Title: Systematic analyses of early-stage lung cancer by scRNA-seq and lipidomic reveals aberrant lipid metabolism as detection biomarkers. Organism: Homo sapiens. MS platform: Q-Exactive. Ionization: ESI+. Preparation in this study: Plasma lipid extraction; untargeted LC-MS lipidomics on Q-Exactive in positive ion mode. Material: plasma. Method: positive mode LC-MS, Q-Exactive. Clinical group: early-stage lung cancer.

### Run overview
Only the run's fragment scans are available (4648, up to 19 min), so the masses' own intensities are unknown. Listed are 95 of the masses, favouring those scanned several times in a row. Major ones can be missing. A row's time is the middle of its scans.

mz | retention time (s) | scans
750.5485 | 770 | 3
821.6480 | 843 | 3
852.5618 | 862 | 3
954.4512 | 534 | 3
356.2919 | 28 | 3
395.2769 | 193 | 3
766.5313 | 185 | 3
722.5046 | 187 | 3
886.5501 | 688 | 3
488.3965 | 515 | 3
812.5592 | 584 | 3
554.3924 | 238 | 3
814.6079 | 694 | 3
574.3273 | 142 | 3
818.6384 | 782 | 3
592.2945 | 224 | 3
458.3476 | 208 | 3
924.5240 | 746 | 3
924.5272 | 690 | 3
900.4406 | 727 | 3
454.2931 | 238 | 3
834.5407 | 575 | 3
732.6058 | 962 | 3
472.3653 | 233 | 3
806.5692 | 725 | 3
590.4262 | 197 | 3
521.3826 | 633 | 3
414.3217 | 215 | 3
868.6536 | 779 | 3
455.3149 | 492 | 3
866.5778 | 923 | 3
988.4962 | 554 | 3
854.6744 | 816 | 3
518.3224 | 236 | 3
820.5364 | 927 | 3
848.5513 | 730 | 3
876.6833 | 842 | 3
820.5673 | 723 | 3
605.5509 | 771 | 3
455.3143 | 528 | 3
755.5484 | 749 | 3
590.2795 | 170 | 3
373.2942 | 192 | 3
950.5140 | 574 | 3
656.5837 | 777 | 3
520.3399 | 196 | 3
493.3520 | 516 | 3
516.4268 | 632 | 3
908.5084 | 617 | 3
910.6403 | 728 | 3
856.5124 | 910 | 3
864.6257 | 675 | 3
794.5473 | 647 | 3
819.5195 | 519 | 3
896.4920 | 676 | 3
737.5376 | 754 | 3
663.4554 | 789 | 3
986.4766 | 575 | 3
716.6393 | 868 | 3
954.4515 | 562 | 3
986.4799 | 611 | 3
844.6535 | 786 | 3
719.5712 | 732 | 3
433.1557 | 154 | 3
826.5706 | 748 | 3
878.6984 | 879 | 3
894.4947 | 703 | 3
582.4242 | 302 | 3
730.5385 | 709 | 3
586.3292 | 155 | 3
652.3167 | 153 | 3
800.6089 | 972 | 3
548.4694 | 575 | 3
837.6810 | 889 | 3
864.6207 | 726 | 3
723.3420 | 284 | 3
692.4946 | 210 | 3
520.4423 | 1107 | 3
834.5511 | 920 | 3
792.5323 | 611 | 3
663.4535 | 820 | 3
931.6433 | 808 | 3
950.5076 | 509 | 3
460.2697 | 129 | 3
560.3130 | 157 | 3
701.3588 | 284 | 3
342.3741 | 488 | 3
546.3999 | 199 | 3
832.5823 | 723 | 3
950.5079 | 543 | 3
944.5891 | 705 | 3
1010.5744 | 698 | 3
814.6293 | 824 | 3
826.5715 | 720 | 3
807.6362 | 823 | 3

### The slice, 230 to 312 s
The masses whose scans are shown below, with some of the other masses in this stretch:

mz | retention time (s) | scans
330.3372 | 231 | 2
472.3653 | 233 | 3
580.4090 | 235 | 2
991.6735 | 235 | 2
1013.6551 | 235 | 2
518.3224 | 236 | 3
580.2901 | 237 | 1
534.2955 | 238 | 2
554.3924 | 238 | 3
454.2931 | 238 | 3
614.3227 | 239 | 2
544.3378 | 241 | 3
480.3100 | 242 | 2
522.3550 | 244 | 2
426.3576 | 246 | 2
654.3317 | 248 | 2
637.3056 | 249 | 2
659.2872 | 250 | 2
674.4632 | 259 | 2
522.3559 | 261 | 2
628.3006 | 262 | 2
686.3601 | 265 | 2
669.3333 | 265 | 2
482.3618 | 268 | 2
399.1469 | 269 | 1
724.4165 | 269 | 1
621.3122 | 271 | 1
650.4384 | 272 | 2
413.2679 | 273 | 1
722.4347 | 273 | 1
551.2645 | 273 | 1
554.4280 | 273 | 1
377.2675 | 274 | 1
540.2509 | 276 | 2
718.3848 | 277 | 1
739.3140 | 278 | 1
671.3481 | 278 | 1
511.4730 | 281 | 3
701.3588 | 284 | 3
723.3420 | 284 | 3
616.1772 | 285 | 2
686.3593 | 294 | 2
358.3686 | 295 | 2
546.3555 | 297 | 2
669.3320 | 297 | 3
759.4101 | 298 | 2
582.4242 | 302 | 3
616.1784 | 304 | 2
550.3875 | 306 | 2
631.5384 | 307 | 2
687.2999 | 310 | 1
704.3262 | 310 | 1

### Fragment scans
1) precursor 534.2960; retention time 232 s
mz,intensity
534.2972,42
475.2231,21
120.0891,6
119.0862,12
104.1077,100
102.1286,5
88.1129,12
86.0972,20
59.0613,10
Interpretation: Probably LPC 16:0, C24H50NO7P, as [M+K]+. (p = 0.83).
Fragment ions:
- 534.2972 C24H50KNO7P+ precursor
- 475.2231 C21H41KO7P+
- 119.0862 C9H11+
- 104.1077 C5H14NO+
- 102.1286 C6H16N+
- 88.1129 C5H14N+
- 86.0972 C5H12N+

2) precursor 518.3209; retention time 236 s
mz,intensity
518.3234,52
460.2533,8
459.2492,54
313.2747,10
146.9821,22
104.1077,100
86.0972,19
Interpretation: Elutes with scan 1, and together they fit one molecule, C24H50NO7P, as [M+K]+ there and [M+Na]+ here. Lipid LPC 16:0 (C24H50NO7P, [M+Na]+), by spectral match. Compound class: lysophosphatidylcholine.
Fragment ions:
- 518.3234 C24H50NNaO7P+ precursor
- 459.2492 C21H41NaO7P+
- 313.2747 C19H37O3+
- 146.9821 C2H5NaO4P+
- 104.1077 C5H14NO+
- 86.0972 C5H12N+

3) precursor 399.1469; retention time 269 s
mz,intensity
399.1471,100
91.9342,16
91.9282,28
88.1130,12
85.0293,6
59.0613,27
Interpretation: Fragments with one fitting formula: 88.1130 C5H14N+, 85.0293 C4H5O2+, 59.0613 C2H7N2+.

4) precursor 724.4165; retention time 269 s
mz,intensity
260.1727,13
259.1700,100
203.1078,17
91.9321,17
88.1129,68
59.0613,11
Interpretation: Fragments with one fitting formula: 88.1129 C5H14N+, 59.0613 C2H7N2+.

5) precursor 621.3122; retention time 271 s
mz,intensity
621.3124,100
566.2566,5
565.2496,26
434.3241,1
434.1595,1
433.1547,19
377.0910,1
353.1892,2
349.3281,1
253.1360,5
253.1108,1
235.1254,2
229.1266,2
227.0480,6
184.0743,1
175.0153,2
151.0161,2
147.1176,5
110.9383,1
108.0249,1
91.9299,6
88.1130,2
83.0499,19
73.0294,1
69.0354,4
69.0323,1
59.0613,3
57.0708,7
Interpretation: Tentative composition C33H51O7P2+. (p = 0.58).
Fragment ions:
- 621.3124 C33H51O7P2+ precursor
- 566.2566 C29H44O7P2+•
- 565.2496 C29H43O7P2+
- 433.1547 C19H31O7P2+
- 377.0910 C15H23O7P2+
- 353.1892 C19H30O4P+
- 227.0480 C10H12O4P+
- 175.0153 C6H8O4P+
- 151.0161 C4H8O4P+
- 147.1176 C11H15+
- 83.0499 C5H7O+
- 73.0294 C3H5O2+
- 57.0708 C4H9+

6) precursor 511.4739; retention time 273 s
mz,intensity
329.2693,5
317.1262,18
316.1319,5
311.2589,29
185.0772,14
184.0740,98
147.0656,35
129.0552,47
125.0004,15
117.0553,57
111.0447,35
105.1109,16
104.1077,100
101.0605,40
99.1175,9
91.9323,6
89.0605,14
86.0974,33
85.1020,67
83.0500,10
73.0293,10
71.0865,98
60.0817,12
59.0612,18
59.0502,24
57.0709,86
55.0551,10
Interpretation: Fragments with one fitting formula: 117.0553 C5H9O3+, 104.1077 C5H14NO+, 99.1175 C7H15+, 89.0605 C4H9O2+, 86.0974 C5H12N+, 85.1020 C6H13+, 73.0293 C3H5O2+, 71.0865 C5H11+, 60.0817 C3H10N+, 59.0612 C2H7N2+, 59.0502 C3H7O+, 57.0709 C4H9+, 55.0551 C4H7+. Possible markers: 104.1077 (choline).

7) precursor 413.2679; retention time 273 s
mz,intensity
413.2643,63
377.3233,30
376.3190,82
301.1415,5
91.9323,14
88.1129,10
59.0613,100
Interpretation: Fragments with one fitting formula: 88.1129 C5H14N+, 59.0613 C2H7N2+.

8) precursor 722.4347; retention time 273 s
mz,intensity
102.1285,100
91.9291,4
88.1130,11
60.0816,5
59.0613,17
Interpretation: Fragments with one fitting formula: 102.1285 C6H16N+, 88.1130 C5H14N+, 60.0816 C3H10N+, 59.0613 C2H7N2+.

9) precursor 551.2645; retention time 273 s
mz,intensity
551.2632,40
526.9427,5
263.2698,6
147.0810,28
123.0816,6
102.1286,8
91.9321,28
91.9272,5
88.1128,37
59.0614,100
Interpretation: Fragments with one fitting formula: 102.1286 C6H16N+, 88.1128 C5H14N+, 59.0614 C2H7N2+.

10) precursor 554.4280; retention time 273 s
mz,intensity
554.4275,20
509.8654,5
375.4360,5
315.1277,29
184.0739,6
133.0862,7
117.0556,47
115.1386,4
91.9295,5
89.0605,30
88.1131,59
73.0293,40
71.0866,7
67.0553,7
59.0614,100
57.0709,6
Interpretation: Tentative composition C28H60NO9+. (p = 0.61).
Fragment ions:
- 554.4275 C28H60NO9+ precursor
- 133.0862 C6H13O3+
- 117.0556 C5H9O3+
- 89.0605 C4H9O2+
- 73.0293 C3H5O2+
- 71.0866 C5H11+
- 67.0553 C5H7+
- 57.0709 C4H9+

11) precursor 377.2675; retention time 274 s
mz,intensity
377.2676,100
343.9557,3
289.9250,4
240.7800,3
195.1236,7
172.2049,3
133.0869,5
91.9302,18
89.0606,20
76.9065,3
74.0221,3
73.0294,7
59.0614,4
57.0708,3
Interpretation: Ion formula C21H38NaO4+; adduct and structure open. This ion alone may not settle the call.

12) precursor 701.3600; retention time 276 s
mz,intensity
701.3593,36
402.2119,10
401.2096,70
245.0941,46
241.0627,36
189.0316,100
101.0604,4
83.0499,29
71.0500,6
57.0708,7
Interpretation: Tentative composition C35H59O10P2+. (p = 0.58).
Fragment ions:
- 701.3593 C35H59O10P2+ precursor
- 401.2096 C20H34O6P+
- 245.0941 C11H18O4P+
- 241.0627 C11H14O4P+
- 189.0316 C7H10O4P+
- 101.0604 C5H9O2+
- 83.0499 C5H7O+
- 71.0500 C4H7O+
- 57.0708 C4H9+
Chance of each structure for C35H58O10P2 [M+H]+:
- 0.14 COP(=O)(OCC(CO)(CO)COP(=O)(OC)Oc1ccc(C(C)(C)C)cc1C(C)(C)C)Oc1ccc(C(C)(C)C)cc1C(C)(C)C (in silico)
- 0.86 other

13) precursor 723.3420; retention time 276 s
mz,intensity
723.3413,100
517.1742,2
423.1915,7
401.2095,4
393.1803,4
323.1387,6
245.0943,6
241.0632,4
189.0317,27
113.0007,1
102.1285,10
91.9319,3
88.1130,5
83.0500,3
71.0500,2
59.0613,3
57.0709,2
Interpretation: C35H58NaO10P2+; most likely C35H58O10P2 as [M+Na]+. No structure assigned. This ion alone may not settle the call. (p = 0.70).
Fragment ions:
- 723.3413 C35H58NaO10P2+ precursor
- 517.1742 C21H36NaO9P2+
- 83.0500 C5H7O+
- 71.0500 C4H7O+
- 57.0709 C4H9+

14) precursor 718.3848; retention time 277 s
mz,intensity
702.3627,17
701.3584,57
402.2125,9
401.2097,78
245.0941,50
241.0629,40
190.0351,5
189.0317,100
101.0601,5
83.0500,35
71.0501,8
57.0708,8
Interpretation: C35H62NO10P2+; most likely C35H58O10P2 as [M+NH4]+. No structure assigned. (p = 0.75).
Fragment ions:
- 701.3584 C35H59O10P2+
- 401.2097 C20H34O6P+
- 245.0941 C11H18O4P+
- 241.0629 C11H14O4P+
- 189.0317 C7H10O4P+
- 101.0601 C5H9O2+
- 83.0500 C5H7O+
- 71.0501 C4H7O+
- 57.0708 C4H9+
Chance of each structure for C35H58O10P2 [M+NH4]+:
- 0.13 COP(=O)(OCC(CO)(CO)COP(=O)(OC)Oc1ccc(C(C)(C)C)cc1C(C)(C)C)Oc1ccc(C(C)(C)C)cc1C(C)(C)C (in silico)
- 0.87 other

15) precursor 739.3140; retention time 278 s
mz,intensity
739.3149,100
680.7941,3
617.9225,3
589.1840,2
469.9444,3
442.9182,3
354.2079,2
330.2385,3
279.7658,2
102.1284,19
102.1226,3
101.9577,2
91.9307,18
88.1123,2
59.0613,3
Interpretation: Comes out with scan 14, and the two masses fit one molecule, C35H58O10P2, as [M+NH4]+ there and [M+K]+ here. So this ion is probably C35H58KO10P2+.

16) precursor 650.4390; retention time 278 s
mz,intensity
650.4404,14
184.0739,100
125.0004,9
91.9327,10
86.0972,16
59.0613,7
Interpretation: Tentatively the lipid PC 25:1;O (C33H65NO9P, [M]+). (p = 0.68).
Fragment ions:
- 650.4404 C33H65NO9P+ precursor
- 125.0004 C2H6O4P+
- 86.0972 C5H12N+

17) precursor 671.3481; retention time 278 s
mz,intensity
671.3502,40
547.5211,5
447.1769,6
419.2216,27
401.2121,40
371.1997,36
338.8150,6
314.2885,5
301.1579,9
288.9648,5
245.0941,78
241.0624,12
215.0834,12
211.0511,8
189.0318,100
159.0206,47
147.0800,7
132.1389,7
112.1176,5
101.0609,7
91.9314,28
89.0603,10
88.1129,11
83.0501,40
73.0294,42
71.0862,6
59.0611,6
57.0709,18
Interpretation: Candidate ion formulas, none certain: C41H48N2NaO5+, score 0.11. Fragments with one fitting formula: 132.1389 C7H18NO+, 101.0609 C5H9O2+, 89.0603 C4H9O2+, 88.1129 C5H14N+, 73.0294 C3H5O2+, 71.0862 C5H11+, 59.0611 C2H7N2+, 57.0709 C4H9+.

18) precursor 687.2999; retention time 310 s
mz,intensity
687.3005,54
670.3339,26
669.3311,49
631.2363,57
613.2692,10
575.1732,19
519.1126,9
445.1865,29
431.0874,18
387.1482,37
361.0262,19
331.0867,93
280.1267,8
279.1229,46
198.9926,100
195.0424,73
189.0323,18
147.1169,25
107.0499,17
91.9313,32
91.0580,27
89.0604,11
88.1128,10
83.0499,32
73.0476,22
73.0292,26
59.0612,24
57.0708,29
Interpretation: Fragments with one fitting formula: 89.0604 C4H9O2+, 88.1128 C5H14N+, 73.0292 C3H5O2+, 59.0612 C2H7N2+, 57.0708 C4H9+.

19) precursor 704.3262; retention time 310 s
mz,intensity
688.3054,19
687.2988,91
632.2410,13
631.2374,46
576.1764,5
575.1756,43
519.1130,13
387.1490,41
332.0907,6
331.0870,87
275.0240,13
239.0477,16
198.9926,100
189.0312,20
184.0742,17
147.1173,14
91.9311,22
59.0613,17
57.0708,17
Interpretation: Fragments with one fitting formula: 147.1173 C11H15+, 59.0613 C2H7N2+, 57.0708 C4H9+.

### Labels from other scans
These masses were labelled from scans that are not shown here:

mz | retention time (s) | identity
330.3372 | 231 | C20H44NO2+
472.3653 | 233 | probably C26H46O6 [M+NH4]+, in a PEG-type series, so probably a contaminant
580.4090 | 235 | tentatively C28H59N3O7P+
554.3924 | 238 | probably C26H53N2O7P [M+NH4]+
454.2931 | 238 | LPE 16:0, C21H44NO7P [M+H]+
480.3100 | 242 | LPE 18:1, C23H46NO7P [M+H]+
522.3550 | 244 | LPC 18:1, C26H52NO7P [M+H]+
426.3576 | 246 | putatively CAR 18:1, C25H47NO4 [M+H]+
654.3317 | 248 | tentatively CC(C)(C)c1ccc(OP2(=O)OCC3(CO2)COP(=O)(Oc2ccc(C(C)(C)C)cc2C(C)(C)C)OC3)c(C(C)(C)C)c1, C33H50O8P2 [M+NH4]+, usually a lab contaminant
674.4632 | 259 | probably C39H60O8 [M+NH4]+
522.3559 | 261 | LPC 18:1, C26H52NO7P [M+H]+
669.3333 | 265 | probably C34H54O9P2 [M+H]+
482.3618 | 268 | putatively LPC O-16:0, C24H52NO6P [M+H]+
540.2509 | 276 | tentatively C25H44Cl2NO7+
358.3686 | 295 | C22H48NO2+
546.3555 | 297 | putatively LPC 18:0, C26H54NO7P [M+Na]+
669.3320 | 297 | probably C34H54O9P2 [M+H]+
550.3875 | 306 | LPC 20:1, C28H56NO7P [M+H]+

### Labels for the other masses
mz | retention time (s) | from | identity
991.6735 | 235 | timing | probably [2M+H]+ of the molecule that gives 518.3224 (putatively LPC 16:0)
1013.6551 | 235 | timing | probably [2M+Na]+ of the molecule that gives 518.3224 (putatively LPC 16:0)
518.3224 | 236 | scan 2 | putatively LPC 16:0, C24H50NO7P [M+Na]+
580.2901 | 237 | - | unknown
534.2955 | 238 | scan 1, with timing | probably [M+K]+ of the molecule that gives 518.3224 (putatively LPC 16:0)
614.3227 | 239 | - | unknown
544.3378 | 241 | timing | probably [M+Na]+ of the molecule that gives 522.3550 (LPC 18:1)
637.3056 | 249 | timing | probably [M+H]+ of the molecule that gives 654.3317 (C33H50O8P2), usually a lab contaminant
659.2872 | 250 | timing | probably [M+Na]+ of the molecule that gives 654.3317 (C33H50O8P2), usually a lab contaminant
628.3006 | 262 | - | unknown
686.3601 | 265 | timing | probably [M+NH4]+ of the molecule that gives 669.3333 (C34H54O9P2)
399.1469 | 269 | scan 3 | unknown
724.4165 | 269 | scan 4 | unknown
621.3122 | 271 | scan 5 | tentatively C33H51O7P2+
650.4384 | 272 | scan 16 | tentatively PC 25:1;O, C33H65NO9P [M]+
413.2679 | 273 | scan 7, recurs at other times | unknown (perhaps background, or a peak's tail)
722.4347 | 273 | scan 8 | unknown
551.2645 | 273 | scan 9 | unknown
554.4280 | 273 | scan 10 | tentatively C28H60NO9+
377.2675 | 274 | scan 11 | probably C21H38NaO4+
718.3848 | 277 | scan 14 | probably C35H58O10P2 [M+NH4]+
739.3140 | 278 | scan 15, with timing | probably [M+K]+ of the molecule that gives 718.3848 (C35H58O10P2)
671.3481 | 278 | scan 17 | unknown
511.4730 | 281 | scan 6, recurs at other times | unknown (perhaps background, or a peak's tail)
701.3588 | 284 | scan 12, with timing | probably [M+H]+ of the molecule that gives 723.3420 (C35H58O10P2)
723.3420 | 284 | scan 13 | probably C35H58O10P2 [M+Na]+
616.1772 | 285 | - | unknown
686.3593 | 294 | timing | probably [M+NH4]+ of the molecule that gives 669.3320 (C34H54O9P2)
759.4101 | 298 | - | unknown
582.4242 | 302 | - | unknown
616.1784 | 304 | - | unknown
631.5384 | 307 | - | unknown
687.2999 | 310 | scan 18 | unknown
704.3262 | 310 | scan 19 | unknown

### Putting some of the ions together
- At 236 s, 4 masses probably come from one molecule, putatively LPC 16:0 (C24H50NO7P): 518.3224 [M+Na]+, 534.2955 [M+K]+, 991.6735 [2M+H]+ and 1013.6551 [2M+Na]+.
- At 244 s, 2 masses probably come from one molecule, LPC 18:1 (C26H52NO7P): 522.3550 [M+H]+ and 544.3378 [M+Na]+.
- At 248 s, 3 masses probably come from one molecule, tentatively CC(C)(C)c1ccc(OP2(=O)OCC3(CO2)COP(=O)(Oc2ccc(C(C)(C)C)cc2C(C)(C)C)OC3)c(C(C)(C)C)c1 (C33H50O8P2), usually a lab contaminant: 654.3317 [M+NH4]+, 637.3056 [M+H]+ and 659.2872 [M+Na]+.
- At 265 s, 2 masses probably come from one molecule, C34H54O9P2: 669.3333 [M+H]+ and 686.3601 [M+NH4]+.
- At 277 s, 2 masses probably come from one molecule, C35H58O10P2: 718.3848 [M+NH4]+ and 739.3140 [M+K]+.
- At 284 s, 2 masses probably come from one molecule, C35H58O10P2: 723.3420 [M+Na]+ and 701.3588 [M+H]+.
- At 297 s, 2 masses probably come from one molecule, C34H54O9P2: 669.3320 [M+H]+ and 686.3593 [M+NH4]+.